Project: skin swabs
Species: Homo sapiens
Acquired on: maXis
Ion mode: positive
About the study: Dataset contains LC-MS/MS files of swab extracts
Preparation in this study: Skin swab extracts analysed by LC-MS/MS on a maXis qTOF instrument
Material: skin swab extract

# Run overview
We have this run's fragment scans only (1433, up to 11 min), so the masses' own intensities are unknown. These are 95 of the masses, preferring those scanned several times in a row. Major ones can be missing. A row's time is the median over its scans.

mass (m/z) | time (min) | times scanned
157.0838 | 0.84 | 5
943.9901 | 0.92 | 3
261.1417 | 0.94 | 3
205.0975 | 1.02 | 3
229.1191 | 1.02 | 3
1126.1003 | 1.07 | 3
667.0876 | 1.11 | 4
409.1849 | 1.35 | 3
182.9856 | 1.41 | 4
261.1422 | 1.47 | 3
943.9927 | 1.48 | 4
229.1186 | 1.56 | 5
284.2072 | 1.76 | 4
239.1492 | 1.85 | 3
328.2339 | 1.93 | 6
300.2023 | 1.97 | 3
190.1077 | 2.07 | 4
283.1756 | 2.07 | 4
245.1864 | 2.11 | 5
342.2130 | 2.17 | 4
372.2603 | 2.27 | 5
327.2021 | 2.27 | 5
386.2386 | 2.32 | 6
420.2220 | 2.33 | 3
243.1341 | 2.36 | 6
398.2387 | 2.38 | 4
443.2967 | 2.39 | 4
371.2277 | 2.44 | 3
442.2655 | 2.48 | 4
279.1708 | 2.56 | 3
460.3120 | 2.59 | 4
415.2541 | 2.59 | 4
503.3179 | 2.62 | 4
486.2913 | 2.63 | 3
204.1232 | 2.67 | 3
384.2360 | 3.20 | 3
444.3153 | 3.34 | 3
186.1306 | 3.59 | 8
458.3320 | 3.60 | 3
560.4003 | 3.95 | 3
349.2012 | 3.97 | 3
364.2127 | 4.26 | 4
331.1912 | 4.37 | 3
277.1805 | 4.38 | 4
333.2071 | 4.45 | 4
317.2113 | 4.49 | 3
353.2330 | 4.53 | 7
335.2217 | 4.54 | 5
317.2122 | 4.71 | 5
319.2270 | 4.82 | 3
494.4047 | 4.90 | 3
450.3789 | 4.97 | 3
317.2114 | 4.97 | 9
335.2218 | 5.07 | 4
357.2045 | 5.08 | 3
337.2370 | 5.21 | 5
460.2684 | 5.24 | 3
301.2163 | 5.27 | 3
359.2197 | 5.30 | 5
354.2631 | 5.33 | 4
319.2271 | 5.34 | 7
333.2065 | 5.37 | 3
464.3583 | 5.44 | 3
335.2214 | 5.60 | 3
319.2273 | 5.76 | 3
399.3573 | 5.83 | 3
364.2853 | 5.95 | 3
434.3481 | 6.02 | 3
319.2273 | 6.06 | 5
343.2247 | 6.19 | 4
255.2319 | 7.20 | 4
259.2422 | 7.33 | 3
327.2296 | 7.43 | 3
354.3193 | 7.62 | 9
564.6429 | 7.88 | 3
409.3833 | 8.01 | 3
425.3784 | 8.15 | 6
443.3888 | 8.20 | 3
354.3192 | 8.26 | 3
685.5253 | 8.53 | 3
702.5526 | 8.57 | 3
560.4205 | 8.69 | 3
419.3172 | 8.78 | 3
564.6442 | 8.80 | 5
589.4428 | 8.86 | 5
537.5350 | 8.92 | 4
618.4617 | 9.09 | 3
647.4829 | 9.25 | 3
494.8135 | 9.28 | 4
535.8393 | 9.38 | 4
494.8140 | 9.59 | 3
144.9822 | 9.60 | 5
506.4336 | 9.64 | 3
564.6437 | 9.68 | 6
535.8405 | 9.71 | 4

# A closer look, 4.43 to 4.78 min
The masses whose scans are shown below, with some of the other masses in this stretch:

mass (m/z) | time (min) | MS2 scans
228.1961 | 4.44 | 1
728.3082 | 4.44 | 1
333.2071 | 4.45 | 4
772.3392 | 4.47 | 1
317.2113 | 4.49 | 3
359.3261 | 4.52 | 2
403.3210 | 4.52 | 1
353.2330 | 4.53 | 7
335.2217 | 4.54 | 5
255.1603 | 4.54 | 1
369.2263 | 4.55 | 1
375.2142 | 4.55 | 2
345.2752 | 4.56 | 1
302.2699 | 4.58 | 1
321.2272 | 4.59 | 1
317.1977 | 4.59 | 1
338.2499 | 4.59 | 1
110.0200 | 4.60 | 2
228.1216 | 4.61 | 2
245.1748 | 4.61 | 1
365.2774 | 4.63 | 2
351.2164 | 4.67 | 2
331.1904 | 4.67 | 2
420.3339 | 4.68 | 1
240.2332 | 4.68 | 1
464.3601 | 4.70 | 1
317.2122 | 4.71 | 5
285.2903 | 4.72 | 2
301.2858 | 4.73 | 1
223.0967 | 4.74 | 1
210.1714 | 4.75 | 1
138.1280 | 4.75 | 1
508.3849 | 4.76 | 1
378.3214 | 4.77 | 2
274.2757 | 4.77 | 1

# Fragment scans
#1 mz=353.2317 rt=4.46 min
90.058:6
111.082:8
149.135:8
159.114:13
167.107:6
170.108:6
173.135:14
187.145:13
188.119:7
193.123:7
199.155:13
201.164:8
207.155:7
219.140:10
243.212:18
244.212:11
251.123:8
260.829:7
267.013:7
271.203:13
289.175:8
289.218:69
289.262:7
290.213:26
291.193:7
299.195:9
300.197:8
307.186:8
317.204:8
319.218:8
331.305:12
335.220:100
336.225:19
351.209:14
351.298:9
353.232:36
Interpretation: C20H33O5+; most likely C20H32O5 as [M+H]+. No structure assigned.
Peak formulas, by exact mass:
353.232 = C20H33O5+ precursor
335.220 = C20H31O4+ (H2O lost)
307.186 = C18H27O4+ (C2H6O lost)
291.193 = C18H27O3+ (C2H6O2 lost)
289.218 = C19H29O2+ (CH2O2 + H2O lost)
271.203 = C19H27O+
243.212 = C18H27+
219.140 = C14H19O2+
201.164 = C15H21+
193.123 = C12H17O2+
167.107 = C10H15O2+
111.082 = C7H11O+

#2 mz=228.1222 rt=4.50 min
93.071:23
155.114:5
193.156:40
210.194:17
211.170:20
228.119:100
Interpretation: The ion is C9H19NNaO4+. Another ion of the same compound would help confirm this.

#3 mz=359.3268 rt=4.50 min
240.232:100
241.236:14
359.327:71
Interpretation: [M]+ of C20H43N2O3; probably CCCCCCCCCCCC(=O)NCCC[N+](C)(C)CC(O)CO or a near isomer.
Peak formulas, by exact mass:
359.327 = C20H43N2O3+ precursor
240.232 = C15H30NO+

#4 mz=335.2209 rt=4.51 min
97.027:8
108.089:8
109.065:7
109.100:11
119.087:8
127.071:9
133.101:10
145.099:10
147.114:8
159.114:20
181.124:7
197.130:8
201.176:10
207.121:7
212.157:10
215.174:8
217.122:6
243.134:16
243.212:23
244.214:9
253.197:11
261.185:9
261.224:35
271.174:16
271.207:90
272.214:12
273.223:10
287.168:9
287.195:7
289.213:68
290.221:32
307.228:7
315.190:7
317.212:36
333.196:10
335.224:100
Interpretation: Elutes with scan 1, and the two masses fit one molecule, C20H32O5, as [M+H]+ there and [M+H-H2O]+ here. That would make the ion C20H31O4+.
Peak formulas, by exact mass:
335.224 = C20H31O4+ precursor
317.212 = C20H29O3+ (H2O lost)
307.228 = C19H31O3+ (CO lost)
289.213 = C19H29O2+ (CH2O2 lost)
273.223 = C19H29O+ (CH2O3 lost)
271.207 = C19H27O+ (CH2O2 + H2O lost)
261.185 = C17H25O2+ (C3H6O2 lost)
253.197 = C19H25+
243.212 = C18H27+ (C2H4O4 lost)
217.122 = C14H17O2+
181.124 = C11H17O2+
145.099 = C11H13+
133.101 = C10H13+
119.087 = C9H11+
109.100 = C8H13+
109.065 = C7H9O+
97.027 = C5H5O2+

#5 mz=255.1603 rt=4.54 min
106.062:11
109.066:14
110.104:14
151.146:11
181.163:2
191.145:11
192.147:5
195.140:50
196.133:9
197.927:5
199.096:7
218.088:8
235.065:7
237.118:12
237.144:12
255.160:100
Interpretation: C14H23O4+; most likely C14H22O4 as [M+H]+. No structure assigned. This scan alone may not settle the call.
Peak formulas, by exact mass:
255.160 = C14H23O4+ precursor
199.096 = C10H15O4+ (C4H8 lost)
195.140 = C12H19O2+ (C2H4O2 lost)
191.145 = C13H19O+ (CH2O2 + H2O lost)
151.146 = C11H19+
109.066 = C7H9O+

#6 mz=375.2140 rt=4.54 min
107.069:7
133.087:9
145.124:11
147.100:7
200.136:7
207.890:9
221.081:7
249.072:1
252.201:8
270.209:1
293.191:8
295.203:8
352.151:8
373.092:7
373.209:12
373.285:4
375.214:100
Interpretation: Appears at about the same time as scan 1, and the two masses fit one molecule, C20H32O5, as [M+H]+ there and [M+Na]+ here. So this ion is probably C20H32NaO5+.

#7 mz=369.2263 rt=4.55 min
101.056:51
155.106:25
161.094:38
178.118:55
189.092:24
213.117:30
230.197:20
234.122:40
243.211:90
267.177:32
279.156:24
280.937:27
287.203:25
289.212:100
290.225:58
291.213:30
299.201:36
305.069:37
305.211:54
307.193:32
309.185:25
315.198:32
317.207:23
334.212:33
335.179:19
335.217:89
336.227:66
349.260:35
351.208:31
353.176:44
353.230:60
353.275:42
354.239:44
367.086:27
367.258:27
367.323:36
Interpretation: Mass differences fit 3 H2O to 315.198, CH2O2 + H2O to 305.211. Tentative formulas, best first: C20H33O6+, score 0.40. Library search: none.

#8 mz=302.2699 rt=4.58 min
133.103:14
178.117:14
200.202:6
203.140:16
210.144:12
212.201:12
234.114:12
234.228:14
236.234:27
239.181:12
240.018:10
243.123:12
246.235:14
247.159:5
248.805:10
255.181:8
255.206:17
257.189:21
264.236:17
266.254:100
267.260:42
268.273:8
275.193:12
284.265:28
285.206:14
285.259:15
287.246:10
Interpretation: Best ion formula, uncertain: C17H36NO3+. This scan alone may not settle the call. Much of the strong signal is not assigned to this ion.

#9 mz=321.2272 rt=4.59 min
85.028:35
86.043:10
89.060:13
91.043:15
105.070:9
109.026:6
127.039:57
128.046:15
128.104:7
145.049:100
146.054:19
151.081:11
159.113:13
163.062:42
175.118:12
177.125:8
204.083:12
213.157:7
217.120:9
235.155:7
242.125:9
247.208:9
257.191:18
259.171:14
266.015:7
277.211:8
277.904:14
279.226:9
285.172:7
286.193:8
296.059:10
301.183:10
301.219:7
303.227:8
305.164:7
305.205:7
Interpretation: Best ion formula, uncertain: C16H33O6+.
Peak formulas, by exact mass:
235.155 = C11H23O5+ (C5H10O lost)
145.049 = C6H9O4+
127.039 = C6H7O3+
105.070 = C8H9+
89.060 = C4H9O2+
85.028 = C4H5O2+

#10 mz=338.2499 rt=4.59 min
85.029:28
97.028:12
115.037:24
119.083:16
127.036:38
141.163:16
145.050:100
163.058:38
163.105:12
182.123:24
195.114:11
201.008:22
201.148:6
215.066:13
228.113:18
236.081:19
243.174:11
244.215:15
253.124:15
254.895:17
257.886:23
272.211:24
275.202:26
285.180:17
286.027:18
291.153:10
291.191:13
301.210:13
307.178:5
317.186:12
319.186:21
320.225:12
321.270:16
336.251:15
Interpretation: Fragments with one fitting formula: 141.163 C10H21+, 85.029 C4H5O2+. No formula scored well. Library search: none.

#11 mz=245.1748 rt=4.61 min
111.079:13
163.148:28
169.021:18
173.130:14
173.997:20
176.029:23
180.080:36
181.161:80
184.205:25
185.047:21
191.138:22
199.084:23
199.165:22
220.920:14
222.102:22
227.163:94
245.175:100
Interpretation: C13H25O4+; most likely C13H24O4 as [M+H]+. No structure assigned. Much of the strong signal is not assigned to this ion.

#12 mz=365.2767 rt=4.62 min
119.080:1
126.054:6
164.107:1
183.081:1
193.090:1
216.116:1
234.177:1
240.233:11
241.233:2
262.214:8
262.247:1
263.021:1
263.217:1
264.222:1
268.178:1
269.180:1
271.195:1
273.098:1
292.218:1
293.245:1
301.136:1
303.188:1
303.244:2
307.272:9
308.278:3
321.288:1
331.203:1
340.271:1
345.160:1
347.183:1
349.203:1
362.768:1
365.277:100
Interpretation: Lauramidopropyl betaine, CCCCCCCCCCCC(=O)NCCC[N+](C)(C)CC(=O)[O-] or a close isomer (C19H38N2O3, [M+Na]+). Likely class: Carboxylic acids and derivatives.
Peak formulas, by exact mass:
365.277 = C19H38N2NaO3+ precursor
321.288 = C18H38N2NaO+ (CO2 lost)
240.233 = C15H30NO+
164.107 = C10H14NO+
119.080 = C4H11N2O2+

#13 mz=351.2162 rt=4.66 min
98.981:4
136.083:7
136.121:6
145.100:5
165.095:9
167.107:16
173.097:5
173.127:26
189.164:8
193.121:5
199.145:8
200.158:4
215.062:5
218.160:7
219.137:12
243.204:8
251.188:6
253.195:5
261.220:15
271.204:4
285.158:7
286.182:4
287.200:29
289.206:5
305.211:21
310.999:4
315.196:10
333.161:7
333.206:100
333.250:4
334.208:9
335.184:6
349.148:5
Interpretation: C20H31O5+; most likely C20H30O5 as [M+H]+. No structure assigned.
Peak formulas, by exact mass:
335.184 = C19H27O5+ (CH4 lost)
333.206 = C20H29O4+ (H2O lost)
315.196 = C20H27O3+ (2 H2O lost)
305.211 = C19H29O3+ (CH2O2 lost)
287.200 = C19H27O2+ (CH2O2 + H2O lost)
271.204 = C19H27O+ (CH4O4 lost)
261.220 = C18H29O+ (C2H2O4 lost)
253.195 = C19H25+
219.137 = C14H19O2+
193.121 = C12H17O2+
189.164 = C14H21+
173.097 = C12H13O+
167.107 = C10H15O2+
145.100 = C11H13+

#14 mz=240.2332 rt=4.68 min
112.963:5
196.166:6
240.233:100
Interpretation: The ion is C15H30NO+. May be an in-source fragment.

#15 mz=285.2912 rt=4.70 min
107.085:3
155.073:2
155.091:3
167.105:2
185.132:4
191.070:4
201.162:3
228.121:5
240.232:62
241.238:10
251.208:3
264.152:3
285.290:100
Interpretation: C17H37N2O+; most likely C17H36N2O as [M+H]+. No structure assigned. This scan alone may not settle the call.
Possible structures for C17H36N2O [M+H]+ (probability):
N-[3-(Dimethylamino)propyl]dodecanamide, CCCCCCCCCCCC(=O)NCCCN(C)C 0.14
other 0.86
Peak formulas, by exact mass:
285.290 = C17H37N2O+ precursor
240.232 = C15H30NO+ (C2H7N lost)
107.085 = C8H11+

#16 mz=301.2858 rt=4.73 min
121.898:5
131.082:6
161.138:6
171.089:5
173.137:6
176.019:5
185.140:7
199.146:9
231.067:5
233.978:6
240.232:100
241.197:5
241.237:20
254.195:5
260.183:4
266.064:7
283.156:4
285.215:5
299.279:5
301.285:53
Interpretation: Best ion formula, uncertain: C17H37N2O2+.
Possible structures for C17H36N2O2 [M+H]+ (probability):
lauramidopropyl dimethylamine oxide, CCCCCCCCCCCC(=O)NCCC[N+](C)(C)[O-] 0.44
other 0.56
Peak formulas, by exact mass:
301.285 = C17H37N2O2+ precursor
240.232 = C15H30NO+ (C2H7NO lost)
131.082 = C5H11N2O2+

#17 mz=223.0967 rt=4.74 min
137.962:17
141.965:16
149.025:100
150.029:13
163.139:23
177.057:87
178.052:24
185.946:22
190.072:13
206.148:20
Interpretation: The ion is C12H15O4+. This scan alone may not settle the call. Much of the strong signal is not assigned to this ion.

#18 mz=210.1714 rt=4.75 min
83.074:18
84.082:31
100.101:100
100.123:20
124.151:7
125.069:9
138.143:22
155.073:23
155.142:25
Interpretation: No formula scored well. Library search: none.

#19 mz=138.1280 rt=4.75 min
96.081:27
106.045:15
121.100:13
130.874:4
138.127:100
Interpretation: C9H16N+; most likely C9H15N as [M+H]+. No structure assigned.
Possible structures for C9H15N [M+H]+ (probability):
Triallylamine, C=CCN(CC=C)CC=C 0.38
4-ethenylhepta-1,6-dien-4-amine, C=CCC(N)(C=C)CC=C 0.06
other 0.56
Peak formulas, by exact mass:
138.127 = C9H16N+ precursor
121.100 = C9H13+ (NH3 lost)
96.081 = C6H10N+ (C3H6 lost)

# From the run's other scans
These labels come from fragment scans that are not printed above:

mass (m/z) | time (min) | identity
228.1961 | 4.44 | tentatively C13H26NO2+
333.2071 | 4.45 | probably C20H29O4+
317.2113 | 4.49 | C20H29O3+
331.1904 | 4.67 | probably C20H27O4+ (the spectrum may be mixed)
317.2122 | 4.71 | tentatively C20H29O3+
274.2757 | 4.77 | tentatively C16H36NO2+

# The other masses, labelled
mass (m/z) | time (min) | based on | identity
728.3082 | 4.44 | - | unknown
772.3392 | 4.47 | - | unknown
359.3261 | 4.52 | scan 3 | likely CCCCCCCCCCCC(=O)NCCC[N+](C)(C)CC(O)CO or an isomer, C20H43N2O3 [M]+, usually a lab contaminant
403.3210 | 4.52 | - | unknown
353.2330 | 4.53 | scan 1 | probably C20H32O5 [M+H]+
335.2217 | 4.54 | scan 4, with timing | probably [M+H-H2O]+ of the molecule that gives 353.2330 (C20H32O5)
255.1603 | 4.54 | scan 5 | probably C14H22O4 [M+H]+
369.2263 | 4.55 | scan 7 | unknown
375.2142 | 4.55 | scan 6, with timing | probably [M+Na]+ of the molecule that gives 353.2330 (C20H32O5)
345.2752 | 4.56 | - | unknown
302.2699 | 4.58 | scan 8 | tentatively C17H36NO3+ (the spectrum may be mixed)
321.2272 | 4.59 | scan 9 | tentatively C16H33O6+
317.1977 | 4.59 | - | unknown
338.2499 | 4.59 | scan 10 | unknown
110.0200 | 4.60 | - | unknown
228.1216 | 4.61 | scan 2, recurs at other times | probably C9H19NNaO4+ (perhaps background, or a peak's tail)
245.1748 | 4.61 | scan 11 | probably C13H24O4 [M+H]+ (the spectrum may be mixed)
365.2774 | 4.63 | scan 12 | Lauramidopropyl betaine or an isomer, C19H38N2O3 [M+Na]+, usually a lab contaminant
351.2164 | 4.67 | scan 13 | probably C20H30O5 [M+H]+
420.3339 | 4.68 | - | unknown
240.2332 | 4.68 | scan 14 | probably C15H30NO+
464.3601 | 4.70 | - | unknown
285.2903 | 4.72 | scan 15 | probably C17H36N2O [M+H]+
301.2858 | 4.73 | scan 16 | tentatively C17H37N2O2+
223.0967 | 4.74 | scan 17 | probably C12H15O4+ (the spectrum may be mixed)
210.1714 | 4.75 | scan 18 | unknown
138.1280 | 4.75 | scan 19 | probably C9H15N [M+H]+
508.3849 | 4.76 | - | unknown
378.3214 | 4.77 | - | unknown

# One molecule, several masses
- At 4.53 min, 3 masses probably come from one molecule, C20H32O5: 353.2330 [M+H]+, 375.2142 [M+Na]+ and 335.2217 [M+H-H2O]+.